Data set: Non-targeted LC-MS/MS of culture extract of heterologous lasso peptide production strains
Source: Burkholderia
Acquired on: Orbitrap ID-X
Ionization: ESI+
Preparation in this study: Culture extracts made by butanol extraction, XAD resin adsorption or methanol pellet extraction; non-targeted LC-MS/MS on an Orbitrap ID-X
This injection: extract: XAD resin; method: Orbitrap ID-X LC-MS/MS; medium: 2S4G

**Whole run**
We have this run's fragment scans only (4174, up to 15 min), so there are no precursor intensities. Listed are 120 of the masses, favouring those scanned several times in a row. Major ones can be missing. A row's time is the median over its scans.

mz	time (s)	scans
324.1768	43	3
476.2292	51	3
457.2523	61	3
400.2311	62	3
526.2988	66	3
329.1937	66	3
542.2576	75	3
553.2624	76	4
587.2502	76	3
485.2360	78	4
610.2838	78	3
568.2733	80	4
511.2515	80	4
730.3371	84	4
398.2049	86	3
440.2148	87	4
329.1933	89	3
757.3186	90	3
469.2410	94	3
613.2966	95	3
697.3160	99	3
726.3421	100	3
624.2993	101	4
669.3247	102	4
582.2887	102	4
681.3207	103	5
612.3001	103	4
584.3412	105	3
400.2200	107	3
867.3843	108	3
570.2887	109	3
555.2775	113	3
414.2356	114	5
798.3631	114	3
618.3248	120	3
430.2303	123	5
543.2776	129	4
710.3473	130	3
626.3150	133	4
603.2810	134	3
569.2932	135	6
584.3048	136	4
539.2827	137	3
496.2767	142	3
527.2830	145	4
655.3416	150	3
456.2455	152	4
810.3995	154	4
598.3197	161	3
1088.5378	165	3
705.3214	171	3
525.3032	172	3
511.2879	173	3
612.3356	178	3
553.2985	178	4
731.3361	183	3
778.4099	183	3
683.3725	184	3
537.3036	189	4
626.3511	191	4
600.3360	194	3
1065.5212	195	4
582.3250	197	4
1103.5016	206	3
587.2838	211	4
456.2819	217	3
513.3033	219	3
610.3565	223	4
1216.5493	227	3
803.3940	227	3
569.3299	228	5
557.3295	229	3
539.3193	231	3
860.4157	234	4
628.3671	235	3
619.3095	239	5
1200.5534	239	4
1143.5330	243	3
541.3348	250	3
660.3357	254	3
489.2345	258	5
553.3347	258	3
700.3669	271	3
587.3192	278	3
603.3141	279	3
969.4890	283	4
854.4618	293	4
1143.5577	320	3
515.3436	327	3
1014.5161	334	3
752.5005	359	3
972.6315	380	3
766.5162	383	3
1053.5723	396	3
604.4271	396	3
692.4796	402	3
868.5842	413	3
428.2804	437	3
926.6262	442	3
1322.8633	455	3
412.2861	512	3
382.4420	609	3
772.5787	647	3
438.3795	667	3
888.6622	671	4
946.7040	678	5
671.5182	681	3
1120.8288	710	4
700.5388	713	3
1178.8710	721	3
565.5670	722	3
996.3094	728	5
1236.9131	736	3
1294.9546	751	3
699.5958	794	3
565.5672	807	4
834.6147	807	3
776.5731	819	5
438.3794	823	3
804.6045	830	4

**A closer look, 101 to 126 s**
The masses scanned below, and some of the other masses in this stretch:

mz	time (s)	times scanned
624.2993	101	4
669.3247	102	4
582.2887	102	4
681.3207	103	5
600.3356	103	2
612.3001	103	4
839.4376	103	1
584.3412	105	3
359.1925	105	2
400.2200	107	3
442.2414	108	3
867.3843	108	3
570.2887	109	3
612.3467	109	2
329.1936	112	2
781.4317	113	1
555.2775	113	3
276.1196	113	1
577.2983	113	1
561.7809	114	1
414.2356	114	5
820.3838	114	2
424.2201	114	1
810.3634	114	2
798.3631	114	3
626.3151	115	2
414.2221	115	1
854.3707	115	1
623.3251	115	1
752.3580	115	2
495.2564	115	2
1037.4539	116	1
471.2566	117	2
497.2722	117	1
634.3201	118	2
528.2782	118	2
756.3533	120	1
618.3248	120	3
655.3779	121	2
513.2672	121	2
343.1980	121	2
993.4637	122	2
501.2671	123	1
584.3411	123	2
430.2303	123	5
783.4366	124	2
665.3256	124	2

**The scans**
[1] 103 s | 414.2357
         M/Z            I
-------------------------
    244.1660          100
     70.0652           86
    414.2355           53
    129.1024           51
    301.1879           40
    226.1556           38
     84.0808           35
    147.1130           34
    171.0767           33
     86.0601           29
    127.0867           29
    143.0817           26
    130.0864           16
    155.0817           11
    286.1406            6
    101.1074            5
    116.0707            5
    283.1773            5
[M+H]+ of C18H31N5O6; a weak lead is NCCCCC(NC(=O)C1CCCN1C(=O)CNC(=O)C1CC(O)CN1)C(=O)O or something close to it. Class: Polypeptides.
Peaks:
414.2355 = C18H32N5O6+ (precursor)
301.1879 = C13H25N4O4+
286.1406 = C12H20N3O5+
283.1773 = C13H23N4O3+
244.1660 = C11H22N3O3+
226.1556 = C11H20N3O2+
171.0767 = C7H11N2O3+
147.1130 = C6H15N2O2+
143.0817 = C6H11N2O2+
130.0864 = C6H12NO2+
129.1024 = C6H13N2O+
116.0707 = C5H10NO2+
101.1074 = C5H13N2+
86.0601 = C4H8NO+
84.0808 = C5H10N+
70.0652 = C4H8N+

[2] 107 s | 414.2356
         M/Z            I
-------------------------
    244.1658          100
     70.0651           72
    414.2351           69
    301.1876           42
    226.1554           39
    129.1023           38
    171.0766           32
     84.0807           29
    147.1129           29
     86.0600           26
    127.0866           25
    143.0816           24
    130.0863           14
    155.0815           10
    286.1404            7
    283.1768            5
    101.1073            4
[M+H]+ of C18H31N5O6; a weak lead is NCCCCC(NC(=O)C1CCCN1C(=O)CNC(=O)C1CC(O)CN1)C(=O)O or something close to it. Class: Polypeptides.
Peaks:
414.2351 = C18H32N5O6+ (precursor)
301.1876 = C13H25N4O4+
286.1404 = C12H20N3O5+
283.1768 = C13H23N4O3+
244.1658 = C11H22N3O3+
226.1554 = C11H20N3O2+
171.0766 = C7H11N2O3+
147.1129 = C6H15N2O2+
143.0816 = C6H11N2O2+
130.0863 = C6H12NO2+
129.1023 = C6H13N2O+
101.1073 = C5H13N2+
86.0600 = C4H8NO+
84.0807 = C5H10N+
70.0651 = C4H8N+

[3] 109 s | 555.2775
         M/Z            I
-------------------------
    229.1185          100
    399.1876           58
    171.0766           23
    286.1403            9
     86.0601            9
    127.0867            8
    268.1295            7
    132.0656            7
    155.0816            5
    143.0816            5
C24H39N6O9+; most likely C24H38N6O9 as [M+H]+. No structure assigned.
Peaks:
399.1876 = C17H27N4O7+
286.1403 = C12H20N3O5+
268.1295 = C12H18N3O4+
229.1185 = C10H17N2O4+
171.0766 = C7H11N2O3+
143.0816 = C6H11N2O2+
132.0656 = C5H10NO3+
86.0601 = C4H8NO+
Structure candidates for C24H38N6O9 [M+H]+, most likely first:
0.13 CC(C)C(NC(=O)CN)C(=O)N1CC(O)CC1C(=O)NCC(=O)N1CCCC1C(=O)N1CC(O)CC1C(=O)O (in silico)
0.87 none of these

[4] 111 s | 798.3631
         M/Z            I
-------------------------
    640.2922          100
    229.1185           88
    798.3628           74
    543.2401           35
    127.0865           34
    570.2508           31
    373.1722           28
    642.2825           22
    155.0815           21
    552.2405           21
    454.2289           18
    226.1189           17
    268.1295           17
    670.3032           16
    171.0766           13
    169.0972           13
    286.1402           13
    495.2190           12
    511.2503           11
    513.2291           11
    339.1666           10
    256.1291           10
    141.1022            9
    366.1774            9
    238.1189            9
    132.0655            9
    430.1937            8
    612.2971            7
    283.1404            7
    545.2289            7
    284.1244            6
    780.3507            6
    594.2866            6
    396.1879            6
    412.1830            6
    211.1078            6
Small ions: 171.0766 C7H11N2O3+, 169.0972 C8H13N2O2+, 141.1022 C7H13N2O+, 132.0655 C5H10NO3+.

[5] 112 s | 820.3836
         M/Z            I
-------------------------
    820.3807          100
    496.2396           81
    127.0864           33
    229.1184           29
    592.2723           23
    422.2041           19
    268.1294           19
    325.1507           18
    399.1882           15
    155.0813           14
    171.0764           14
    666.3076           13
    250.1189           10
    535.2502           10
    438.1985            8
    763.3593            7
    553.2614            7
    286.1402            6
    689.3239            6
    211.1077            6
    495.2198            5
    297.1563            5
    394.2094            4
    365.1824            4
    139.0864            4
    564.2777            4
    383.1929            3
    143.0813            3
Small ions: 171.0764 C7H11N2O3+.

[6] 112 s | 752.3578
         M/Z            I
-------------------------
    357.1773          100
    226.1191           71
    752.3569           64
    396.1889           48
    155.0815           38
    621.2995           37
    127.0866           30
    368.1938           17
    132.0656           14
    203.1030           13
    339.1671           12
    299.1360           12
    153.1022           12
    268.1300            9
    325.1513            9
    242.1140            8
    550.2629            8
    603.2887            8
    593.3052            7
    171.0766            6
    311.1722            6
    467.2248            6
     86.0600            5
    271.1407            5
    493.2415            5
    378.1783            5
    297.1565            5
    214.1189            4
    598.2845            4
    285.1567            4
Small ions: 171.0766 C7H11N2O3+, 153.1022 C8H13N2O+, 132.0656 C5H10NO3+, 86.0600 C4H8NO+.

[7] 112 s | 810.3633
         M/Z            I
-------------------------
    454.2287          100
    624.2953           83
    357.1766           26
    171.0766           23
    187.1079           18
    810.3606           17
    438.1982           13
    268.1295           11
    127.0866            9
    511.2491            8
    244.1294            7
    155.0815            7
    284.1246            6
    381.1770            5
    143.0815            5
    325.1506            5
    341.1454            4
C34H52N9O14+; most likely C34H51N9O14 as [M+H]+. No structure assigned.
Peaks:
810.3606 = C34H52N9O14+ (precursor)
244.1294 = C10H18N3O4+
187.1079 = C8H15N2O3+
171.0766 = C7H11N2O3+
143.0815 = C6H11N2O2+
Structure candidates for C34H51N9O14 [M+H]+, most likely first:
0.14 CC(NC(=O)C1CCCN1C(=O)CNC(=O)C1CC(O)CN1C(=O)C1CCCN1C(=O)CNC(=O)C1CC(O)CN1C(=O)C(CCC(=O)O)NC(=O)CN)C(=O)O (in silico)
0.86 none of these

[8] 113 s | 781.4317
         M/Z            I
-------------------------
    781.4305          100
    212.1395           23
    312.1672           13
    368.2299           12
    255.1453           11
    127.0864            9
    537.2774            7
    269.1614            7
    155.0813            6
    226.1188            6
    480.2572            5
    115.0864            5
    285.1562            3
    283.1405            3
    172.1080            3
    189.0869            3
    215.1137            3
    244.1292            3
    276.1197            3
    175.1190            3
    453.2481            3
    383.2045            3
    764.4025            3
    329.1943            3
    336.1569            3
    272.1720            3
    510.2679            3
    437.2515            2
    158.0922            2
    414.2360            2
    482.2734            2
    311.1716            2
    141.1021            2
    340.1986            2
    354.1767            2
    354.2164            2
Precursor loses NH3 to 764.4025. Small ions: 172.1080 C7H14N3O2+, 158.0922 C6H12N3O2+, 141.1021 C7H13N2O+, 115.0864 C5H11N2O+.

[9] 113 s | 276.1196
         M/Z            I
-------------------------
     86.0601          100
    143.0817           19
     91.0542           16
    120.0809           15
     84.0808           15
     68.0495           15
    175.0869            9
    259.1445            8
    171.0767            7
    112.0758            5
Formula candidates: C10H18N3O6+, score 0.50; C16H16F2NO+, score 0.14. The first would be C10H17N3O6 as [M+H]+. Under C10H18N3O6+: assigned product ions: 171.0767 C7H11N2O3+, 143.0817 C6H11N2O2+, 120.0809 C8H10N+, 112.0758 C6H10NO+, 91.0542 C7H7+, 86.0601 C4H8NO+, 84.0808 C5H10N+, 68.0495 C4H6N+.

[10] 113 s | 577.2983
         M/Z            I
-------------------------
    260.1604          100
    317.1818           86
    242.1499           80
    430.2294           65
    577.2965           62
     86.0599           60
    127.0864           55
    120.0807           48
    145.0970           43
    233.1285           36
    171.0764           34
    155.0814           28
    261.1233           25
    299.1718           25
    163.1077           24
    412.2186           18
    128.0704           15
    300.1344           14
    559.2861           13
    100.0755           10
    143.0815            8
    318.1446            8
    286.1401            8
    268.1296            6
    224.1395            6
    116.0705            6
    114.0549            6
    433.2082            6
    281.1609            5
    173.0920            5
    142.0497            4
C27H41N6O8+; most likely C27H40N6O8 as [M+H]+. No structure assigned. Class: Carboxylic acids and derivatives.
Peaks:
577.2965 = C27H41N6O8+ (precursor)
559.2861 = C27H39N6O7+
433.2082 = C21H29N4O6+
430.2294 = C18H32N5O7+
412.2186 = C18H30N5O6+
318.1446 = C16H20N3O4+
317.1818 = C13H25N4O5+
300.1344 = C16H18N3O3+
299.1718 = C13H23N4O4+
286.1401 = C12H20N3O5+
281.1609 = C13H21N4O3+
268.1296 = C12H18N3O4+
261.1233 = C14H17N2O3+
260.1604 = C11H22N3O4+
242.1499 = C11H20N3O3+
233.1285 = C13H17N2O2+
224.1395 = C11H18N3O2+
173.0920 = C7H13N2O3+
171.0764 = C7H11N2O3+
163.1077 = C6H15N2O3+
145.0970 = C6H13N2O2+
143.0815 = C6H11N2O2+
142.0497 = C6H8NO3+
128.0704 = C6H10NO2+
120.0807 = C8H10N+
116.0705 = C5H10NO2+
114.0549 = C5H8NO2+
100.0755 = C5H10NO+
86.0599 = C4H8NO+

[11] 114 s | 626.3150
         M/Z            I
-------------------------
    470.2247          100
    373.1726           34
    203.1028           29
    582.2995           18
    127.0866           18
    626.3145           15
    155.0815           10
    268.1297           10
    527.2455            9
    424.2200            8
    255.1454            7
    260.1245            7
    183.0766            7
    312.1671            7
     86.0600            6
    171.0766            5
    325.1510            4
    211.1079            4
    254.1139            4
C27H44N7O10+; most likely C27H43N7O10 as [M+H]+. No structure assigned. Class: Polypeptides.
Peaks:
626.3145 = C27H44N7O10+ (precursor)
582.2995 = C26H42N6O9+•
527.2455 = C22H35N6O9+
470.2247 = C20H32N5O8+
424.2200 = C19H30N5O6+
373.1726 = C15H25N4O7+
325.1510 = C14H21N4O5+
312.1671 = C13H22N5O4+
255.1454 = C11H19N4O3+
211.1079 = C10H15N2O3+
203.1028 = C8H15N2O4+
183.0766 = C8H11N2O3+
171.0766 = C7H11N2O3+
86.0600 = C4H8NO+
Structure candidates for C27H43N7O10 [M+H]+, most likely first:
0.18 CC(C)C(N)C(=O)NCC(=O)N1CCCC1C(=O)N1CC(O)CC1C(=O)NCC(=O)N1CCCC1C(=O)NC(CO)C(=O)O (in silico)
0.82 none of these

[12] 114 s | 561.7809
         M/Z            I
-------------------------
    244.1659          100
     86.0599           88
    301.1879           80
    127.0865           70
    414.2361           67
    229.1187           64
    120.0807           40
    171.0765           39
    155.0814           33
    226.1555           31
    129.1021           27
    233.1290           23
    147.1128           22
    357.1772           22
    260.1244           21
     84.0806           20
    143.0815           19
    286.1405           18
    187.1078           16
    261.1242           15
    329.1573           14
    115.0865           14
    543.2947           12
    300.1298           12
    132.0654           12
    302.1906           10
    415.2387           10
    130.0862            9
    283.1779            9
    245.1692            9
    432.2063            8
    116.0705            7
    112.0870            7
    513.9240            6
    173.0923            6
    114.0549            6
Small ions: 173.0923 C7H13N2O3+, 171.0765 C7H11N2O3+, 147.1128 C6H15N2O2+, 143.0815 C6H11N2O2+, 132.0654 C5H10NO3+, 130.0862 C6H12NO2+, 129.1021 C6H13N2O+, 120.0807 C8H10N+, 116.0705 C5H10NO2+, 115.0865 C5H11N2O+, 114.0549 C5H8NO2+, 112.0870 C5H10N3+, 86.0599 C4H8NO+, 84.0806 C5H10N+.

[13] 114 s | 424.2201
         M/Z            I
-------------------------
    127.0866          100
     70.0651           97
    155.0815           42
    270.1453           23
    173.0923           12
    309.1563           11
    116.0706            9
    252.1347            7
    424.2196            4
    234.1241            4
Likely NCC(=O)N1CCCC1C(=O)N1CCCC1C(=O)NCC(=O)N1CCCC1C(=O)O or a close isomer (C19H29N5O6, [M+H]+). Class: Polypeptides.
Peaks:
424.2196 = C19H30N5O6+ (precursor)
309.1563 = C14H21N4O4+
270.1453 = C12H20N3O4+
252.1347 = C12H18N3O3+
234.1241 = C12H16N3O2+
173.0923 = C7H13N2O3+
116.0706 = C5H10NO2+
70.0651 = C4H8N+

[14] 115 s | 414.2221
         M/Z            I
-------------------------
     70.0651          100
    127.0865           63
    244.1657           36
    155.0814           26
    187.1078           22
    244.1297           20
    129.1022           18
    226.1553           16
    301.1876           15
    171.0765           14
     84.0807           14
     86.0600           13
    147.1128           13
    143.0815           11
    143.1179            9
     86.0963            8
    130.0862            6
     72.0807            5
Small ions: 171.0765 C7H11N2O3+, 147.1128 C6H15N2O2+, 143.1179 C7H15N2O+, 143.0815 C6H11N2O2+, 130.0862 C6H12NO2+, 129.1022 C6H13N2O+, 86.0963 C5H12N+, 86.0600 C4H8NO+, 84.0807 C5H10N+, 72.0807 C4H10N+, 70.0651 C4H8N+.

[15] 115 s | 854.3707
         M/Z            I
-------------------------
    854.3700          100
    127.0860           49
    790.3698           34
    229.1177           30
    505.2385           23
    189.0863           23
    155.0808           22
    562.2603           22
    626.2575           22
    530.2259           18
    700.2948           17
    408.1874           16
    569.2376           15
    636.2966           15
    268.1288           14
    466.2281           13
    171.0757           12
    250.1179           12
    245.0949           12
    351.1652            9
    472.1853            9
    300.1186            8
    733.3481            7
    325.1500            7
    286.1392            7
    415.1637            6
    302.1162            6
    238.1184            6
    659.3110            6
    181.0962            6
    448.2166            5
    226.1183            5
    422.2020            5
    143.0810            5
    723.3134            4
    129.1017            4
C36H56N9O13S+; most likely C36H55N9O13S as [M+H]+. No structure assigned.
Peaks:
854.3700 = C36H56N9O13S+ (precursor)
286.1392 = C12H20N3O5+
268.1288 = C12H18N3O4+
250.1179 = C12H16N3O3+
238.1184 = C11H16N3O3+
229.1177 = C10H17N2O4+
226.1183 = C10H16N3O3+
189.0863 = C7H13N2O4+
181.0962 = C7H11N5O+•
171.0757 = C7H11N2O3+
143.0810 = C6H11N2O2+
129.1017 = C6H13N2O+

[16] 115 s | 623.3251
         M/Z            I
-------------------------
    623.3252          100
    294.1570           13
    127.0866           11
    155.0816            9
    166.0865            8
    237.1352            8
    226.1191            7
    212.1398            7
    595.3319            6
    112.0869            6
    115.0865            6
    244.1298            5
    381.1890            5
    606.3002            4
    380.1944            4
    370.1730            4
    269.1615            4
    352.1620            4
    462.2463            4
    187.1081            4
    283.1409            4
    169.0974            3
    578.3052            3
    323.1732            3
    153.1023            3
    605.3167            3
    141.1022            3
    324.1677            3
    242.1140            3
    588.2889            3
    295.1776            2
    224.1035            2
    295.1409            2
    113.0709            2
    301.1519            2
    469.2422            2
The ion is C26H43N10O8+. Class: Carboxylic acids and derivatives.
Peaks:
623.3252 = C26H43N10O8+ (precursor)
606.3002 = C26H40N9O8+
605.3167 = C26H41N10O7+
595.3319 = C25H43N10O7+
588.2889 = C26H38N9O7+
578.3052 = C25H40N9O7+
462.2463 = C21H32N7O5+
381.1890 = C16H25N6O5+
352.1620 = C15H22N5O5+
323.1732 = C16H19N8+
295.1776 = C14H23N4O3+
294.1570 = C13H20N5O3+
269.1615 = C12H21N4O3+
237.1352 = C11H17N4O2+
226.1191 = C10H16N3O3+
224.1035 = C10H14N3O3+
212.1398 = C10H18N3O2+
187.1081 = C8H15N2O3+
169.0974 = C8H13N2O2+
166.0865 = C9H12NO2+
153.1023 = C8H13N2O+
141.1022 = C7H13N2O+
115.0865 = C5H11N2O+
113.0709 = C5H9N2O+
112.0869 = C5H10N3+

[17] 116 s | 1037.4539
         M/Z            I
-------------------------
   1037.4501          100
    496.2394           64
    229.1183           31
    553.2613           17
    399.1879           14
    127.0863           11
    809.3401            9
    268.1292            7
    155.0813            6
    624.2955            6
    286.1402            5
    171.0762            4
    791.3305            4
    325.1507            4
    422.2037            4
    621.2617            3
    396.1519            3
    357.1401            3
C42H69N8O22+; most likely C21H34N4O11 as [2M+H]+. No structure assigned. Another ion of the same compound would help confirm this.
Peaks:
1037.4501 = C42H69N8O22+ (precursor)
268.1292 = C12H18N3O4+
229.1183 = C10H17N2O4+
171.0762 = C7H11N2O3+

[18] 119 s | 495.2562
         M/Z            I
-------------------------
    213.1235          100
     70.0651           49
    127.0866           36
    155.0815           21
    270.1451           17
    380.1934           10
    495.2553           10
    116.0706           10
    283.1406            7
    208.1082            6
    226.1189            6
[M+H]+ of C22H34N6O7; a weak lead is CC(NC(=O)C1CCCN1C(=O)CN)C(=O)NCC(=O)N1CCCC1C(=O)N1CCCC1C(=O)O or something close to it. Class: Polypeptides.
Peaks:
495.2553 = C22H35N6O7+ (precursor)
380.1934 = C17H26N5O5+
283.1406 = C12H19N4O4+
270.1451 = C12H20N3O4+
226.1189 = C10H16N3O3+
213.1235 = C10H17N2O3+
208.1082 = C10H14N3O2+
116.0706 = C5H10NO2+
70.0651 = C4H8N+

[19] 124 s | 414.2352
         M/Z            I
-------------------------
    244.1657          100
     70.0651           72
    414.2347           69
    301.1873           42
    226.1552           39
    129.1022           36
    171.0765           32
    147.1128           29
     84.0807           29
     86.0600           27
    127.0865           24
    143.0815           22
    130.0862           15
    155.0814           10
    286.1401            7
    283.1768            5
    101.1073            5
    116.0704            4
[M+H]+ of C18H31N5O6; a weak lead is NCCCCC(NC(=O)C1CCCN1C(=O)CNC(=O)C1CC(O)CN1)C(=O)O or something close to it. Class: Polypeptides.
Peaks:
414.2347 = C18H32N5O6+ (precursor)
301.1873 = C13H25N4O4+
286.1401 = C12H20N3O5+
283.1768 = C13H23N4O3+
244.1657 = C11H22N3O3+
226.1552 = C11H20N3O2+
171.0765 = C7H11N2O3+
147.1128 = C6H15N2O2+
143.0815 = C6H11N2O2+
130.0862 = C6H12NO2+
129.1022 = C6H13N2O+
116.0704 = C5H10NO2+
101.1073 = C5H13N2+
86.0600 = C4H8NO+
84.0807 = C5H10N+
70.0651 = C4H8N+

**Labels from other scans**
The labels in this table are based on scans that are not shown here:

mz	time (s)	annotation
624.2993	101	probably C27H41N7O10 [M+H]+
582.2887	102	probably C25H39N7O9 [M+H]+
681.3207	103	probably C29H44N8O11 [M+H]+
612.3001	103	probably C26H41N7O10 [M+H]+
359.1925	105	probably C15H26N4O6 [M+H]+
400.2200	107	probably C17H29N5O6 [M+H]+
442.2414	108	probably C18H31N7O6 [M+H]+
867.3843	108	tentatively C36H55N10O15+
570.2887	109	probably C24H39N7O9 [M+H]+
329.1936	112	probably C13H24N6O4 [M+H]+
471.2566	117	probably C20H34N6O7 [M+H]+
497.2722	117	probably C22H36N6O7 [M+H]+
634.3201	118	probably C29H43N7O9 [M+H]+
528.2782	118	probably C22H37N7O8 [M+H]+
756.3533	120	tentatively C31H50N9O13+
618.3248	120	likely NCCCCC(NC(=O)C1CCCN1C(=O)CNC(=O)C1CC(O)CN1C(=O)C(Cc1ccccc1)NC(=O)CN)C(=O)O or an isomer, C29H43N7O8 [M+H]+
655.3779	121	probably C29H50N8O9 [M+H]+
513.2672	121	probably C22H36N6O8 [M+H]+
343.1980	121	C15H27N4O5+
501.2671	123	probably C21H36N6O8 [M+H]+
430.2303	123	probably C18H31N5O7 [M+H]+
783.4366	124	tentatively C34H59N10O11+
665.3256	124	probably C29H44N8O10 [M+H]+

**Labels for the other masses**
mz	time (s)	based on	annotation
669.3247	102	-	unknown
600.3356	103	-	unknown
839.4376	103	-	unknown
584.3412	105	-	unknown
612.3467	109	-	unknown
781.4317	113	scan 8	unknown
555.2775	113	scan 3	probably C24H38N6O9 [M+H]+
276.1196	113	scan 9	unknown
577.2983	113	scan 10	probably C27H40N6O8 [M+H]+
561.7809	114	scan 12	unknown
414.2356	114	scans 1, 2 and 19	tentatively NCCCCC(NC(=O)C1CCCN1C(=O)CNC(=O)C1CC(O)CN1)C(=O)O or an isomer, C18H31N5O6 [M+H]+
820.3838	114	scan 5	unknown
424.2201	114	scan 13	likely NCC(=O)N1CCCC1C(=O)N1CCCC1C(=O)NCC(=O)N1CCCC1C(=O)O or an isomer, C19H29N5O6 [M+H]+
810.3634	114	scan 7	probably C34H51N9O14 [M+H]+
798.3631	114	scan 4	unknown
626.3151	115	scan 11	probably C27H43N7O10 [M+H]+
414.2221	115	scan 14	unknown
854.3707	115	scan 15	probably C36H55N9O13S [M+H]+
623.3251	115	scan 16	C26H43N10O8+
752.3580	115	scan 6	unknown
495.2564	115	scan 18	tentatively CC(NC(=O)C1CCCN1C(=O)CN)C(=O)NCC(=O)N1CCCC1C(=O)N1CCCC1C(=O)O or an isomer, C22H34N6O7 [M+H]+
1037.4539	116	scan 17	probably C21H34N4O11 [2M+H]+
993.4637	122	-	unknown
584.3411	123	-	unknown